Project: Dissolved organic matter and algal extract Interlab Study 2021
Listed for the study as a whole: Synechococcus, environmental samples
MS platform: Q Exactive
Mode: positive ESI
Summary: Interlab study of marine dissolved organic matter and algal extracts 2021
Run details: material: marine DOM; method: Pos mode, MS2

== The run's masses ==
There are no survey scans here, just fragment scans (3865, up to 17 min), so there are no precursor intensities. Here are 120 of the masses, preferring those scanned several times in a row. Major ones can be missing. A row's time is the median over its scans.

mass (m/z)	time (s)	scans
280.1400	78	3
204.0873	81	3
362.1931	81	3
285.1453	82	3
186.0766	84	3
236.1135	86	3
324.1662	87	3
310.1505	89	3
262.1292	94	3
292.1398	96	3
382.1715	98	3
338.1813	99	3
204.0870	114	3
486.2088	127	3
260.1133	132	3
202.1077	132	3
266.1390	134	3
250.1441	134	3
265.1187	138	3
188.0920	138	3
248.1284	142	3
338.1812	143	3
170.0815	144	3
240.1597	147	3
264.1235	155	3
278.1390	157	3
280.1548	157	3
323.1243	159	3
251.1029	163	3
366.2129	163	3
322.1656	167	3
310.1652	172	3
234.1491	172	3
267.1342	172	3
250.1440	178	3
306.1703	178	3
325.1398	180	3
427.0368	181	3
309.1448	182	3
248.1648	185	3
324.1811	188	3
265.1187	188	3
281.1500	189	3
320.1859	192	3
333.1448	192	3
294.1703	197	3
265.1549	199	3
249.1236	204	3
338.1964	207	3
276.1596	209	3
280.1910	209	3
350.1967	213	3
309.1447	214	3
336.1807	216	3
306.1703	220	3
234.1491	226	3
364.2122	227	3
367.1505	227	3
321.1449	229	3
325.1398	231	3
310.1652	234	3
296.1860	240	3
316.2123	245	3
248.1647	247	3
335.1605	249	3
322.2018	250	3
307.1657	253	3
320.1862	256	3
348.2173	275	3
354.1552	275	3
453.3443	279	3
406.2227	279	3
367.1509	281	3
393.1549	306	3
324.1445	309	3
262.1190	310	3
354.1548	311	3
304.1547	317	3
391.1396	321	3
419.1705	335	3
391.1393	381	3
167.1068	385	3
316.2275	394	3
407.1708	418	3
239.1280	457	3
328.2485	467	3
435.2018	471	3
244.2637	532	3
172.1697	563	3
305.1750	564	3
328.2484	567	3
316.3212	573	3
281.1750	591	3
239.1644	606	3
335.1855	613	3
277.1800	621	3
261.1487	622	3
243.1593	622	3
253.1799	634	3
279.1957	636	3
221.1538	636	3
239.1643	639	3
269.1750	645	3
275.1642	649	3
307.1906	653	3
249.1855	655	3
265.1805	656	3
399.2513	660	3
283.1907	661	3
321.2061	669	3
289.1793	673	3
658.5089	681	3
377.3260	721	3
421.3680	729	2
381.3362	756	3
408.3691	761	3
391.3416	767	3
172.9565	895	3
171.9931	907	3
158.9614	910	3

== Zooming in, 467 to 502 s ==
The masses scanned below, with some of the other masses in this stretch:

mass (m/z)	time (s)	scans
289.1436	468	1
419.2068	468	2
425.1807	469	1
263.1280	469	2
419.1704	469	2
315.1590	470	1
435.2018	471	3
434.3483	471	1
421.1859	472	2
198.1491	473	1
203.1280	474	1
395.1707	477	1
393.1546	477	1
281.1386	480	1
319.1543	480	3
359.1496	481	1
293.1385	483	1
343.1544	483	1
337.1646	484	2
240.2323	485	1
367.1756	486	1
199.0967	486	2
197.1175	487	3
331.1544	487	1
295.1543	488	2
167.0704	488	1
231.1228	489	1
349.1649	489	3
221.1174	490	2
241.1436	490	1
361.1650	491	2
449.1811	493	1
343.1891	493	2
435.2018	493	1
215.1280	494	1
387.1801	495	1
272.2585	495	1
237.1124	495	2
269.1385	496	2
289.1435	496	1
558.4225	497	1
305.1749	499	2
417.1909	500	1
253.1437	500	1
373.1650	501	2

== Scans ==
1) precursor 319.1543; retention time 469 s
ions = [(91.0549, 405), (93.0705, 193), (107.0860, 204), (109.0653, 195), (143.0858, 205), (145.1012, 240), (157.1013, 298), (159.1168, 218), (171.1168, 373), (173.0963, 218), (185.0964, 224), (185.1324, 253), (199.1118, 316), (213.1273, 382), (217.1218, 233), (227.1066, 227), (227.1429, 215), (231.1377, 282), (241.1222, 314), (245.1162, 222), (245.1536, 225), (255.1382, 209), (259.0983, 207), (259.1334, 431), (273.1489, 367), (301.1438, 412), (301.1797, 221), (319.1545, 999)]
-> The ion is C18H23O5+. Confidence 1.00.
Peak formulas, by exact mass: 91.0549 C7H7+ | 93.0705 C7H9+ | 107.0860 C8H11+ | 109.0653 C7H9O+ | 143.0858 C11H11+ | 145.1012 C11H13+ | 157.1013 C12H13+ | 159.1168 C12H15+ | 171.1168 C13H15+ | 173.0963 C12H13O+ | 185.0964 C13H13O+ | 185.1324 C14H17+ | 199.1118 C14H15O+ | 213.1273 C15H17O+ | 227.1066 C15H15O2+ (C3H8O3 lost) | 227.1429 C16H19O+ (C2H4O4 lost) | 231.1377 C15H19O2+ (C3H4O3 lost) | 241.1222 C16H17O2+ (C2H6O3 lost) | 245.1536 C16H21O2+ (C2H2O3 lost) | 255.1382 C17H19O2+ (CH2O2 + H2O lost) | 259.0983 C15H15O4+ (C3H8O lost) | 259.1334 C16H19O3+ (C2H4O2 lost) | 273.1489 C17H21O3+ (CH2O2 lost) | 301.1438 C18H21O4+ (H2O lost) | 319.1545 precursor

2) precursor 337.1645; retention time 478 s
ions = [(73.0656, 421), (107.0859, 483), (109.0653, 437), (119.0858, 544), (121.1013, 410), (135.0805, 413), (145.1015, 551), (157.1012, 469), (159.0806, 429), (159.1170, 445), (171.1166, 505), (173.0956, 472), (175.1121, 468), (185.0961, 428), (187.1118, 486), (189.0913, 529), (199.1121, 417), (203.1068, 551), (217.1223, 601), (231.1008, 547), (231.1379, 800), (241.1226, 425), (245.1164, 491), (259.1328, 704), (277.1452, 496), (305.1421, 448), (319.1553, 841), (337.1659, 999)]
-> Likely formula C18H24O6 ([M+H]+, ion C18H25O6+). Confidence 0.89.
Peak formulas, by exact mass: 73.0656 C4H9O+ | 107.0859 C8H11+ | 109.0653 C7H9O+ | 119.0858 C9H11+ | 135.0805 C9H11O+ | 145.1015 C11H13+ | 157.1012 C12H13+ | 159.0806 C11H11O+ | 159.1170 C12H15+ | 171.1166 C13H15+ | 175.1121 C12H15O+ | 185.0961 C13H13O+ | 187.1118 C13H15O+ | 189.0913 C12H13O2+ | 199.1121 C14H15O+ | 203.1068 C13H15O2+ | 217.1223 C14H17O2+ | 231.1379 C15H19O2+ | 241.1226 C16H17O2+ | 259.1328 C16H19O3+ (C2H6O3 lost) | 277.1452 C16H21O4+ (C2H4O2 lost) | 319.1553 C18H23O5+ (H2O lost) | 337.1659 precursor

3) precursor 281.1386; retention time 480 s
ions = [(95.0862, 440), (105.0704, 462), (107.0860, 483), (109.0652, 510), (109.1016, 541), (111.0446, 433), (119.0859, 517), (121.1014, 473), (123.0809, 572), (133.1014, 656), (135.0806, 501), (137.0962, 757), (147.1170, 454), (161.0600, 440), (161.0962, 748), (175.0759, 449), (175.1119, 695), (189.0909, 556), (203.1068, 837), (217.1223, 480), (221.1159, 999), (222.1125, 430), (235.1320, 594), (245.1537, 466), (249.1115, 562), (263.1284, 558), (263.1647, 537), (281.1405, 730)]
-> Likely formula C15H20O5 ([M+H]+, ion C15H21O5+). Confidence 0.84.
Peak formulas, by exact mass: 95.0862 C7H11+ | 105.0704 C8H9+ | 107.0860 C8H11+ | 109.0652 C7H9O+ | 109.1016 C8H13+ | 111.0446 C6H7O2+ | 119.0859 C9H11+ | 135.0806 C9H11O+ | 137.0962 C9H13O+ | 147.1170 C11H15+ | 161.0600 C10H9O2+ | 161.0962 C11H13O+ | 175.0759 C11H11O2+ | 175.1119 C12H15O+ | 189.0909 C12H13O2+ (C3H8O3 lost) | 203.1068 C13H15O2+ (C2H6O3 lost) | 217.1223 C14H17O2+ (CH2O2 + H2O lost) | 263.1284 C15H19O4+ (H2O lost) | 281.1405 precursor

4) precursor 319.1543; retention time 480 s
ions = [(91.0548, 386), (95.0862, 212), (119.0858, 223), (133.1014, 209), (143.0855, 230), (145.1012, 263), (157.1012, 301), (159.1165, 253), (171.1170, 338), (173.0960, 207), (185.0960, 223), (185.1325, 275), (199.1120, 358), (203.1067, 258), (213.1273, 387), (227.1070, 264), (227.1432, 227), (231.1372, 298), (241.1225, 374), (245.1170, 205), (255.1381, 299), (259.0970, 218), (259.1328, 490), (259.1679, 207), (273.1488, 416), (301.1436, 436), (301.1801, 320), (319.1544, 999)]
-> The ion is C18H23O5+. Confidence 1.00.
Peak formulas, by exact mass: 91.0548 C7H7+ | 95.0862 C7H11+ | 119.0858 C9H11+ | 143.0855 C11H11+ | 145.1012 C11H13+ | 157.1012 C12H13+ | 159.1165 C12H15+ | 171.1170 C13H15+ | 173.0960 C12H13O+ | 185.0960 C13H13O+ | 185.1325 C14H17+ | 199.1120 C14H15O+ | 203.1067 C13H15O2+ | 213.1273 C15H17O+ | 227.1070 C15H15O2+ (C3H8O3 lost) | 227.1432 C16H19O+ (C2H4O4 lost) | 241.1225 C16H17O2+ (C2H6O3 lost) | 245.1170 C15H17O3+ (C3H6O2 lost) | 255.1381 C17H19O2+ (CH2O2 + H2O lost) | 259.0970 C15H15O4+ (C3H8O lost) | 259.1328 C16H19O3+ (C2H4O2 lost) | 273.1488 C17H21O3+ (CH2O2 lost) | 301.1436 C18H21O4+ (H2O lost) | 319.1544 precursor

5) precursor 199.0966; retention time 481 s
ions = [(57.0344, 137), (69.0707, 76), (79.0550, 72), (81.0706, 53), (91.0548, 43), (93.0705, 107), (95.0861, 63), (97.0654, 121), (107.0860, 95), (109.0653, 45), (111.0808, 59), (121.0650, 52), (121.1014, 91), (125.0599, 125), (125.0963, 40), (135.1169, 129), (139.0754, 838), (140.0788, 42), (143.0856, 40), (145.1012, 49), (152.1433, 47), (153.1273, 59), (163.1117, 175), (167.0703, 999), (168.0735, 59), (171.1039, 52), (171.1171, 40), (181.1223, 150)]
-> Likely formula C10H14O4 ([M+H]+, ion C10H15O4+). Confidence 0.84.
Peak formulas, by exact mass: 57.0344 C3H5O+ | 69.0707 C5H9+ | 79.0550 C6H7+ | 81.0706 C6H9+ | 91.0548 C7H7+ | 93.0705 C7H9+ | 95.0861 C7H11+ | 97.0654 C6H9O+ | 107.0860 C8H11+ (C2H4O4 lost) | 109.0653 C7H9O+ (C3H6O3 lost) | 111.0808 C7H11O+ (C3H4O3 lost) | 121.0650 C8H9O+ (C2H6O3 lost) | 125.0599 C7H9O2+ (C3H6O2 lost) | 139.0754 C8H11O2+ (C2H4O2 lost) | 167.0703 C9H11O3+ (CH4O lost)

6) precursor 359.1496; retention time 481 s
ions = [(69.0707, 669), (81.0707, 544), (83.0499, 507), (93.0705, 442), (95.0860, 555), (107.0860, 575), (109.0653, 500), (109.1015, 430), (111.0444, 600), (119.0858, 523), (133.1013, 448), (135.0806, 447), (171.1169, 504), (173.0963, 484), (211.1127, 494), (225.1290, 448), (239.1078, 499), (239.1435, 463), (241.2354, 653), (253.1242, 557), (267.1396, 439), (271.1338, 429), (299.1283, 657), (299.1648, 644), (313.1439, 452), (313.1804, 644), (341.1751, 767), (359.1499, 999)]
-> The ion is C20H23O6+. Confidence 0.98.
Peak formulas, by exact mass: 69.0707 C5H9+ | 81.0707 C6H9+ | 83.0499 C5H7O+ | 93.0705 C7H9+ | 95.0860 C7H11+ | 107.0860 C8H11+ | 109.0653 C7H9O+ | 109.1015 C8H13+ | 111.0444 C6H7O2+ | 119.0858 C9H11+ | 135.0806 C9H11O+ | 171.1169 C13H15+ | 173.0963 C12H13O+ | 211.1127 C15H15O+ | 225.1290 C16H17O+ | 239.1078 C16H15O2+ | 239.1435 C17H19O+ | 253.1242 C17H17O2+ | 267.1396 C18H19O2+ (C2H4O4 lost) | 271.1338 C17H19O3+ (C3H4O3 lost) | 299.1283 C18H19O4+ (C2H4O2 lost) | 313.1439 C19H21O4+ (CH2O2 lost) | 359.1499 precursor

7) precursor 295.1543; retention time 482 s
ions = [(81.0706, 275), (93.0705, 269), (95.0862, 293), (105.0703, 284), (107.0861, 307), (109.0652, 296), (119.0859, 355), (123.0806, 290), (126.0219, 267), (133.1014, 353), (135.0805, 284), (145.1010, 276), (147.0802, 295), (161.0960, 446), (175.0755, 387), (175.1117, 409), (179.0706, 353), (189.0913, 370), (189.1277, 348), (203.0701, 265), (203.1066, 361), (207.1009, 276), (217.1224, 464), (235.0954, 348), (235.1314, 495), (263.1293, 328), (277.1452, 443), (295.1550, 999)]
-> Likely formula C16H22O5 ([M+H]+, ion C16H23O5+). Confidence 0.85.
Peak formulas, by exact mass: 81.0706 C6H9+ | 93.0705 C7H9+ | 95.0862 C7H11+ | 105.0703 C8H9+ | 107.0861 C8H11+ | 109.0652 C7H9O+ | 119.0859 C9H11+ | 135.0805 C9H11O+ | 145.1010 C11H13+ | 147.0802 C10H11O+ | 161.0960 C11H13O+ | 175.0755 C11H11O2+ | 175.1117 C12H15O+ | 179.0706 C10H11O3+ | 189.0913 C12H13O2+ | 189.1277 C13H17O+ | 203.1066 C13H15O2+ (C3H8O3 lost) | 217.1224 C14H17O2+ (C2H6O3 lost) | 263.1293 C15H19O4+ (CH4O lost) | 277.1452 C16H21O4+ (H2O lost) | 295.1550 precursor

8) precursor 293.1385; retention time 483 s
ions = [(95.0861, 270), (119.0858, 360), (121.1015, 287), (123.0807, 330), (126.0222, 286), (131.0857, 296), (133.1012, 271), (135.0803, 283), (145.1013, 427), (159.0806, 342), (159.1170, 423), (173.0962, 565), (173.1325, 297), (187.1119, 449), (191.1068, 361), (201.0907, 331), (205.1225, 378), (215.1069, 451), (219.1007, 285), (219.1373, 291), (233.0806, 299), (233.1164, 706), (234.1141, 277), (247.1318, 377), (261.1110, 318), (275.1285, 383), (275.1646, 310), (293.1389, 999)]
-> The ion is C16H21O5+. Confidence 1.00.
Peak formulas, by exact mass: 95.0861 C7H11+ | 119.0858 C9H11+ | 131.0857 C10H11+ | 135.0803 C9H11O+ | 145.1013 C11H13+ | 159.0806 C11H11O+ | 159.1170 C12H15+ | 173.0962 C12H13O+ | 173.1325 C13H17+ | 187.1119 C13H15O+ | 191.1068 C12H15O2+ | 201.0907 C13H13O2+ (C3H8O3 lost) | 205.1225 C13H17O2+ (C3H4O3 lost) | 215.1069 C14H15O2+ (C2H6O3 lost) | 233.0806 C13H13O4+ (C3H8O lost) | 275.1285 C16H19O4+ (H2O lost) | 293.1389 precursor

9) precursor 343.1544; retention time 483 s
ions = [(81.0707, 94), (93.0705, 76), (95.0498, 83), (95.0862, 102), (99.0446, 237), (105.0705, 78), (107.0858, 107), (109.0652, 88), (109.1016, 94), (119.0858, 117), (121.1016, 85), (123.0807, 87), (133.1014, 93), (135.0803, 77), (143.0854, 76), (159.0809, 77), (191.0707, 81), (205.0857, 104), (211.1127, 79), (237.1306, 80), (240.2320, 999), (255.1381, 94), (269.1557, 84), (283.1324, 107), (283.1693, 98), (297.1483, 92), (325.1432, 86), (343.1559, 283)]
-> The ion is C20H23O5+.

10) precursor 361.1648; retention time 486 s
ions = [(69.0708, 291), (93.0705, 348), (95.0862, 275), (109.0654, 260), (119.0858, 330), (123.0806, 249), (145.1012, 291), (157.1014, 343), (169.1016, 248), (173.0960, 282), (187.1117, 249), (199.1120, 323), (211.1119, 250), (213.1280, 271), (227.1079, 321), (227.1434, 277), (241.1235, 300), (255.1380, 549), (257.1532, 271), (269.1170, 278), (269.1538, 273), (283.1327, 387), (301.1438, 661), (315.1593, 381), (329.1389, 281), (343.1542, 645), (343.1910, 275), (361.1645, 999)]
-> The ion is C20H25O6+. Confidence 1.00.
Peak formulas, by exact mass: 69.0708 C5H9+ | 93.0705 C7H9+ | 95.0862 C7H11+ | 109.0654 C7H9O+ | 119.0858 C9H11+ | 145.1012 C11H13+ | 157.1014 C12H13+ | 169.1016 C13H13+ | 173.0960 C12H13O+ | 187.1117 C13H15O+ | 199.1120 C14H15O+ | 211.1119 C15H15O+ | 213.1280 C15H17O+ | 227.1079 C15H15O2+ | 227.1434 C16H19O+ | 241.1235 C16H17O2+ | 255.1380 C17H19O2+ | 257.1532 C17H21O2+ | 269.1170 C17H17O3+ (C3H8O3 lost) | 269.1538 C18H21O2+ (C2H4O4 lost) | 283.1327 C18H19O3+ (C2H6O3 lost) | 301.1438 C18H21O4+ (C2H4O2 lost) | 315.1593 C19H23O4+ (CH2O2 lost) | 329.1389 C19H21O5+ (CH4O lost) | 343.1542 C20H23O5+ (H2O lost) | 361.1645 precursor

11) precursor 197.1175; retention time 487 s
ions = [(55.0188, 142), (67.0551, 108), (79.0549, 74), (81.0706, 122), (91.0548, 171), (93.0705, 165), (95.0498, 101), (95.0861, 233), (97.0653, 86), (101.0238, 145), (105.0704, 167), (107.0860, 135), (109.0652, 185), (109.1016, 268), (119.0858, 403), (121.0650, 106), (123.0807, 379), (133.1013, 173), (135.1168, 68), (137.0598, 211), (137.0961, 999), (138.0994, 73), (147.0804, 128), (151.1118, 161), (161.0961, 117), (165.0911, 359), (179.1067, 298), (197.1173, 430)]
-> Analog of Methyl jasmonate (CCC=CCC1C(=O)CCC1CC(=O)OC); mass difference -28.0313, -C2H4. 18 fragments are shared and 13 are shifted. Ion C11H17O3+, neutral C11H16O3. The link is tentative.
Peak formulas, by exact mass: 55.0188 C3H3O+ | 67.0551 C5H7+ | 79.0549 C6H7+ | 81.0706 C6H9+ | 91.0548 C7H7+ | 93.0705 C7H9+ | 95.0498 C6H7O+ | 95.0861 C7H11+ | 97.0653 C6H9O+ | 105.0704 C8H9+ (C3H8O3 lost) | 107.0860 C8H11+ (C3H6O3 lost) | 109.0652 C7H9O+ (C4H8O2 lost) | 109.1016 C8H13+ (C3H4O3 lost) | 119.0858 C9H11+ (C2H6O3 lost) | 121.0650 C8H9O+ (C3H8O2 lost) | 137.0598 C8H9O2+ (C3H8O lost) | 137.0961 C9H13O+ (C2H4O2 lost) | 147.0804 C10H11O+ | 151.1118 C10H15O+ (CH2O2 lost) | 161.0961 C11H13O+ (2 H2O lost) | 165.0911 C10H13O2+ (CH4O lost) | 179.1067 C11H15O2+ (H2O lost) | 197.1173 precursor

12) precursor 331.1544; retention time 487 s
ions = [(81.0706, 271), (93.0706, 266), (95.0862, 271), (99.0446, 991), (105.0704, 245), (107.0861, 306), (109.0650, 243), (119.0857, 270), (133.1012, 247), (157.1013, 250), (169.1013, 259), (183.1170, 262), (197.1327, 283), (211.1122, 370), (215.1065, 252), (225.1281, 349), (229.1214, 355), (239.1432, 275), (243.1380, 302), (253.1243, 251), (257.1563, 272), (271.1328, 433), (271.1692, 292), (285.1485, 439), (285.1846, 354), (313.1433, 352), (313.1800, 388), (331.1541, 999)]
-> The ion is C19H23O5+. Confidence 1.00.
Peak formulas, by exact mass: 81.0706 C6H9+ | 93.0706 C7H9+ | 95.0862 C7H11+ | 99.0446 C5H7O2+ | 105.0704 C8H9+ | 107.0861 C8H11+ | 109.0650 C7H9O+ | 119.0857 C9H11+ | 157.1013 C12H13+ | 169.1013 C13H13+ | 183.1170 C14H15+ | 197.1327 C15H17+ | 211.1122 C15H15O+ | 215.1065 C14H15O2+ | 225.1281 C16H17O+ | 239.1432 C17H19O+ (C2H4O4 lost) | 243.1380 C16H19O2+ (C3H4O3 lost) | 253.1243 C17H17O2+ (C2H6O3 lost) | 271.1328 C17H19O3+ (C2H4O2 lost) | 285.1485 C18H21O3+ (CH2O2 lost) | 313.1433 C19H21O4+ (H2O lost) | 331.1541 precursor

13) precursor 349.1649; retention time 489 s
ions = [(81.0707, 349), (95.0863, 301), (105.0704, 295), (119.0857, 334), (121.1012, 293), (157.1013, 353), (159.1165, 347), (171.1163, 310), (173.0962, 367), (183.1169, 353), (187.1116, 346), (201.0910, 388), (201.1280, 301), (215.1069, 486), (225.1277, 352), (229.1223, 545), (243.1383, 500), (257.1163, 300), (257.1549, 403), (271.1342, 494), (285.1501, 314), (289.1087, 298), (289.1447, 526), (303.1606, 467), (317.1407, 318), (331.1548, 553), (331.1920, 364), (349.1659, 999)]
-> The ion is C19H25O6+. Confidence 1.00.
Peak formulas, by exact mass: 81.0707 C6H9+ | 95.0863 C7H11+ | 105.0704 C8H9+ | 119.0857 C9H11+ | 157.1013 C12H13+ | 159.1165 C12H15+ | 173.0962 C12H13O+ | 183.1169 C14H15+ | 187.1116 C13H15O+ | 201.0910 C13H13O2+ | 201.1280 C14H17O+ | 215.1069 C14H15O2+ | 225.1277 C16H17O+ | 229.1223 C15H17O2+ | 243.1383 C16H19O2+ | 257.1549 C17H21O2+ (C2H4O4 lost) | 271.1342 C17H19O3+ (C2H6O3 lost) | 285.1501 C18H21O3+ (CH2O2 + H2O lost) | 289.1087 C16H17O5+ (C3H8O lost) | 289.1447 C17H21O4+ (C2H4O2 lost) | 303.1606 C18H23O4+ (CH2O2 lost) | 317.1407 C18H21O5+ (CH4O lost) | 331.1548 C19H23O5+ (H2O lost) | 349.1659 precursor

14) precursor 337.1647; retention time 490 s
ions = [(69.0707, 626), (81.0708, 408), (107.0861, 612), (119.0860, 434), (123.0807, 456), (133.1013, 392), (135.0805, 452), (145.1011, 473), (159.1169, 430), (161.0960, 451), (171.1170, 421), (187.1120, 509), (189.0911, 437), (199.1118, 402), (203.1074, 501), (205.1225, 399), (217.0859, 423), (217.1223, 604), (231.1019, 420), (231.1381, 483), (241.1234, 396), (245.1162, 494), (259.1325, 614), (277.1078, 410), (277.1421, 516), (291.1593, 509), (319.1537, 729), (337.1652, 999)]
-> Likely formula C18H24O6 ([M+H]+, ion C18H25O6+). Confidence 0.78.
Peak formulas, by exact mass: 69.0707 C5H9+ | 81.0708 C6H9+ | 107.0861 C8H11+ | 119.0860 C9H11+ | 135.0805 C9H11O+ | 145.1011 C11H13+ | 159.1169 C12H15+ | 161.0960 C11H13O+ | 171.1170 C13H15+ | 187.1120 C13H15O+ | 189.0911 C12H13O2+ | 199.1118 C14H15O+ | 203.1074 C13H15O2+ | 205.1225 C13H17O2+ | 217.0859 C13H13O3+ | 217.1223 C14H17O2+ | 231.1019 C14H15O3+ | 231.1381 C15H19O2+ | 241.1234 C16H17O2+ | 259.1325 C16H19O3+ (C2H6O3 lost) | 277.1078 C15H17O5+ (C3H8O lost) | 291.1593 C17H23O4+ (CH2O2 lost) | 319.1537 C18H23O5+ (H2O lost) | 337.1652 precursor

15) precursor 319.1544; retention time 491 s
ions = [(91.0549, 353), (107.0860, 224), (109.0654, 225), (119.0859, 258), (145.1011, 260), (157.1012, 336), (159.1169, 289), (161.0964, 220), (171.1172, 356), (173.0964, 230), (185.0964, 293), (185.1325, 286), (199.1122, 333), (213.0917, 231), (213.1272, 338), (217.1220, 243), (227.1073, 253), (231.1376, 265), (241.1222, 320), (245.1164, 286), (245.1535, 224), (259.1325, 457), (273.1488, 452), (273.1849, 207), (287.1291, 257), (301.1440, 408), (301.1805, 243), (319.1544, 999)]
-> The ion is C18H23O5+. Confidence 1.00.
Peak formulas, by exact mass: 91.0549 C7H7+ | 107.0860 C8H11+ | 109.0654 C7H9O+ | 119.0859 C9H11+ | 145.1011 C11H13+ | 157.1012 C12H13+ | 159.1169 C12H15+ | 161.0964 C11H13O+ | 171.1172 C13H15+ | 173.0964 C12H13O+ | 185.0964 C13H13O+ | 185.1325 C14H17+ | 199.1122 C14H15O+ | 213.0917 C14H13O2+ | 213.1272 C15H17O+ | 217.1220 C14H17O2+ | 227.1073 C15H15O2+ (C3H8O3 lost) | 231.1376 C15H19O2+ (C3H4O3 lost) | 241.1222 C16H17O2+ (C2H6O3 lost) | 245.1535 C16H21O2+ (C2H2O3 lost) | 259.1325 C16H19O3+ (C2H4O2 lost) | 273.1488 C17H21O3+ (CH2O2 lost) | 287.1291 C17H19O4+ (CH4O lost) | 301.1440 C18H21O4+ (H2O lost) | 319.1544 precursor

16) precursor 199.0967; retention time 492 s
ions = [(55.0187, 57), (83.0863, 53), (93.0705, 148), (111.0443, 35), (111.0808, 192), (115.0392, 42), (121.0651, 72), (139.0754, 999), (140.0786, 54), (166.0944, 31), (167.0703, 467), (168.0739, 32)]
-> Likely formula C10H14O4 ([M+H]+, ion C10H15O4+). Confidence 0.88.
Peak formulas, by exact mass: 55.0187 C3H3O+ | 83.0863 C6H11+ | 93.0705 C7H9+ | 111.0808 C7H11O+ (C3H4O3 lost) | 115.0392 C5H7O3+ (C5H8O lost) | 121.0651 C8H9O+ (C2H6O3 lost) | 139.0754 C8H11O2+ (C2H4O2 lost) | 167.0703 C9H11O3+ (CH4O lost)

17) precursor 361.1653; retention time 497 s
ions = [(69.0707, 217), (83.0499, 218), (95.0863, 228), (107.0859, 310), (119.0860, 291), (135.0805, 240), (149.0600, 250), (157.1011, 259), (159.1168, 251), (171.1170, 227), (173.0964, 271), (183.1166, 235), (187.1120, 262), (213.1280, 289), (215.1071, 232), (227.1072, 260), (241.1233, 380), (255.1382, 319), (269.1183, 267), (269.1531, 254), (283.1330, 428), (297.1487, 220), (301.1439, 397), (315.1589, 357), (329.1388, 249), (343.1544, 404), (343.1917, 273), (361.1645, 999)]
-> Likely formula C20H24O6 ([M+H]+, ion C20H25O6+). Confidence 0.86.
Peak formulas, by exact mass: 69.0707 C5H9+ | 83.0499 C5H7O+ | 95.0863 C7H11+ | 107.0859 C8H11+ | 119.0860 C9H11+ | 135.0805 C9H11O+ | 149.0600 C9H9O2+ | 157.1011 C12H13+ | 159.1168 C12H15+ | 171.1170 C13H15+ | 173.0964 C12H13O+ | 183.1166 C14H15+ | 187.1120 C13H15O+ | 213.1280 C15H17O+ | 215.1071 C14H15O2+ | 227.1072 C15H15O2+ | 241.1233 C16H17O2+ | 255.1382 C17H19O2+ | 269.1183 C17H17O3+ (C3H8O3 lost) | 269.1531 C18H21O2+ (C2H4O4 lost) | 283.1330 C18H19O3+ (C2H6O3 lost) | 297.1487 C19H21O3+ (CH2O2 + H2O lost) | 301.1439 C18H21O4+ (C2H4O2 lost) | 315.1589 C19H23O4+ (CH2O2 lost) | 329.1388 C19H21O5+ (CH4O lost) | 343.1544 C20H23O5+ (H2O lost) | 361.1645 precursor

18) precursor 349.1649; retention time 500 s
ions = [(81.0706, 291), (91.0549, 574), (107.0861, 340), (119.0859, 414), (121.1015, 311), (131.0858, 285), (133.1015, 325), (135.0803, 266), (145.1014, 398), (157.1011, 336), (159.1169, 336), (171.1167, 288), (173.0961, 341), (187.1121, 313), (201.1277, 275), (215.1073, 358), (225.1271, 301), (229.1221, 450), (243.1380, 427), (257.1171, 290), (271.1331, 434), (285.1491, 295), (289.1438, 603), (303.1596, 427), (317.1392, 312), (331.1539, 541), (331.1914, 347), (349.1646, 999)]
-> Likely formula C19H24O6 ([M+H]+, ion C19H25O6+). Confidence 0.70.
Peak formulas, by exact mass: 81.0706 C6H9+ | 91.0549 C7H7+ | 107.0861 C8H11+ | 119.0859 C9H11+ | 131.0858 C10H11+ | 135.0803 C9H11O+ | 145.1014 C11H13+ | 157.1011 C12H13+ | 159.1169 C12H15+ | 171.1167 C13H15+ | 173.0961 C12H13O+ | 187.1121 C13H15O+ | 201.1277 C14H17O+ | 215.1073 C14H15O2+ | 225.1271 C16H17O+ | 229.1221 C15H17O2+ | 243.1380 C16H19O2+ | 257.1171 C16H17O3+ (C3H8O3 lost) | 271.1331 C17H19O3+ (C2H6O3 lost) | 285.1491 C18H21O3+ (CH2O2 + H2O lost) | 289.1438 C17H21O4+ (C2H4O2 lost) | 303.1596 C18H23O4+ (CH2O2 lost) | 317.1392 C18H21O5+ (CH4O lost) | 331.1539 C19H23O5+ (H2O lost) | 349.1646 precursor

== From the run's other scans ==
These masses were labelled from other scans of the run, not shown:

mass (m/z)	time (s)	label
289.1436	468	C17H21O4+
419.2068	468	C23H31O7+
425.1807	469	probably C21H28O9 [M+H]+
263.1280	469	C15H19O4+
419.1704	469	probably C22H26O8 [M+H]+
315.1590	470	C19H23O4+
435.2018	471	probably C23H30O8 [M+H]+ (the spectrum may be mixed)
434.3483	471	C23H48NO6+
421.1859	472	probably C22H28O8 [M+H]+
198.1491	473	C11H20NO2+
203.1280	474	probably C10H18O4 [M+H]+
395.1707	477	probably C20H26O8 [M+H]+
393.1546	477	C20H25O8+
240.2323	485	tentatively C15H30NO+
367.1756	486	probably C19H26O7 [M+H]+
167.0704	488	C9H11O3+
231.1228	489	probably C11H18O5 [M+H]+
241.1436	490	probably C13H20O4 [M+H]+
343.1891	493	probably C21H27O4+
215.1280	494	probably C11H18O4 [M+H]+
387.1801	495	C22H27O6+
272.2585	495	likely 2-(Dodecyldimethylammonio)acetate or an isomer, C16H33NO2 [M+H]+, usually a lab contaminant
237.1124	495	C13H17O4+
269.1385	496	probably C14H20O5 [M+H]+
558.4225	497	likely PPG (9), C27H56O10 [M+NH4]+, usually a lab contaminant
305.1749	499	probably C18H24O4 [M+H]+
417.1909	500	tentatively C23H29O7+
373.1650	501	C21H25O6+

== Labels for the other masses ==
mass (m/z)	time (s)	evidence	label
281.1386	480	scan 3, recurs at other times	probably C15H20O5 [M+H]+ (perhaps background, or a peak's tail)
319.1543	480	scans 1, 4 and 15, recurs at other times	C18H23O5+ (perhaps background, or a peak's tail)
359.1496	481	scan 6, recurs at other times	C20H23O6+ (perhaps background, or a peak's tail)
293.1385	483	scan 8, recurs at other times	C16H21O5+ (perhaps background, or a peak's tail)
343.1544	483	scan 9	probably C20H23O5+
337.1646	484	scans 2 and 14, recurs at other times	probably C18H24O6 [M+H]+ (perhaps background, or a peak's tail)
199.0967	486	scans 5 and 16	probably C10H14O4 [M+H]+
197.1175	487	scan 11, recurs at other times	C11H17O3+ (perhaps background, or a peak's tail)
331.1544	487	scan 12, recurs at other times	C19H23O5+ (perhaps background, or a peak's tail)
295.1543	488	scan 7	probably C16H22O5 [M+H]+
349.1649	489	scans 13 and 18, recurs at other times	probably C19H24O6 [M+H]+ (perhaps background, or a peak's tail)
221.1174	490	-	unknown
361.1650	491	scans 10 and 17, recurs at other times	probably C20H24O6 [M+H]+ (perhaps background, or a peak's tail)
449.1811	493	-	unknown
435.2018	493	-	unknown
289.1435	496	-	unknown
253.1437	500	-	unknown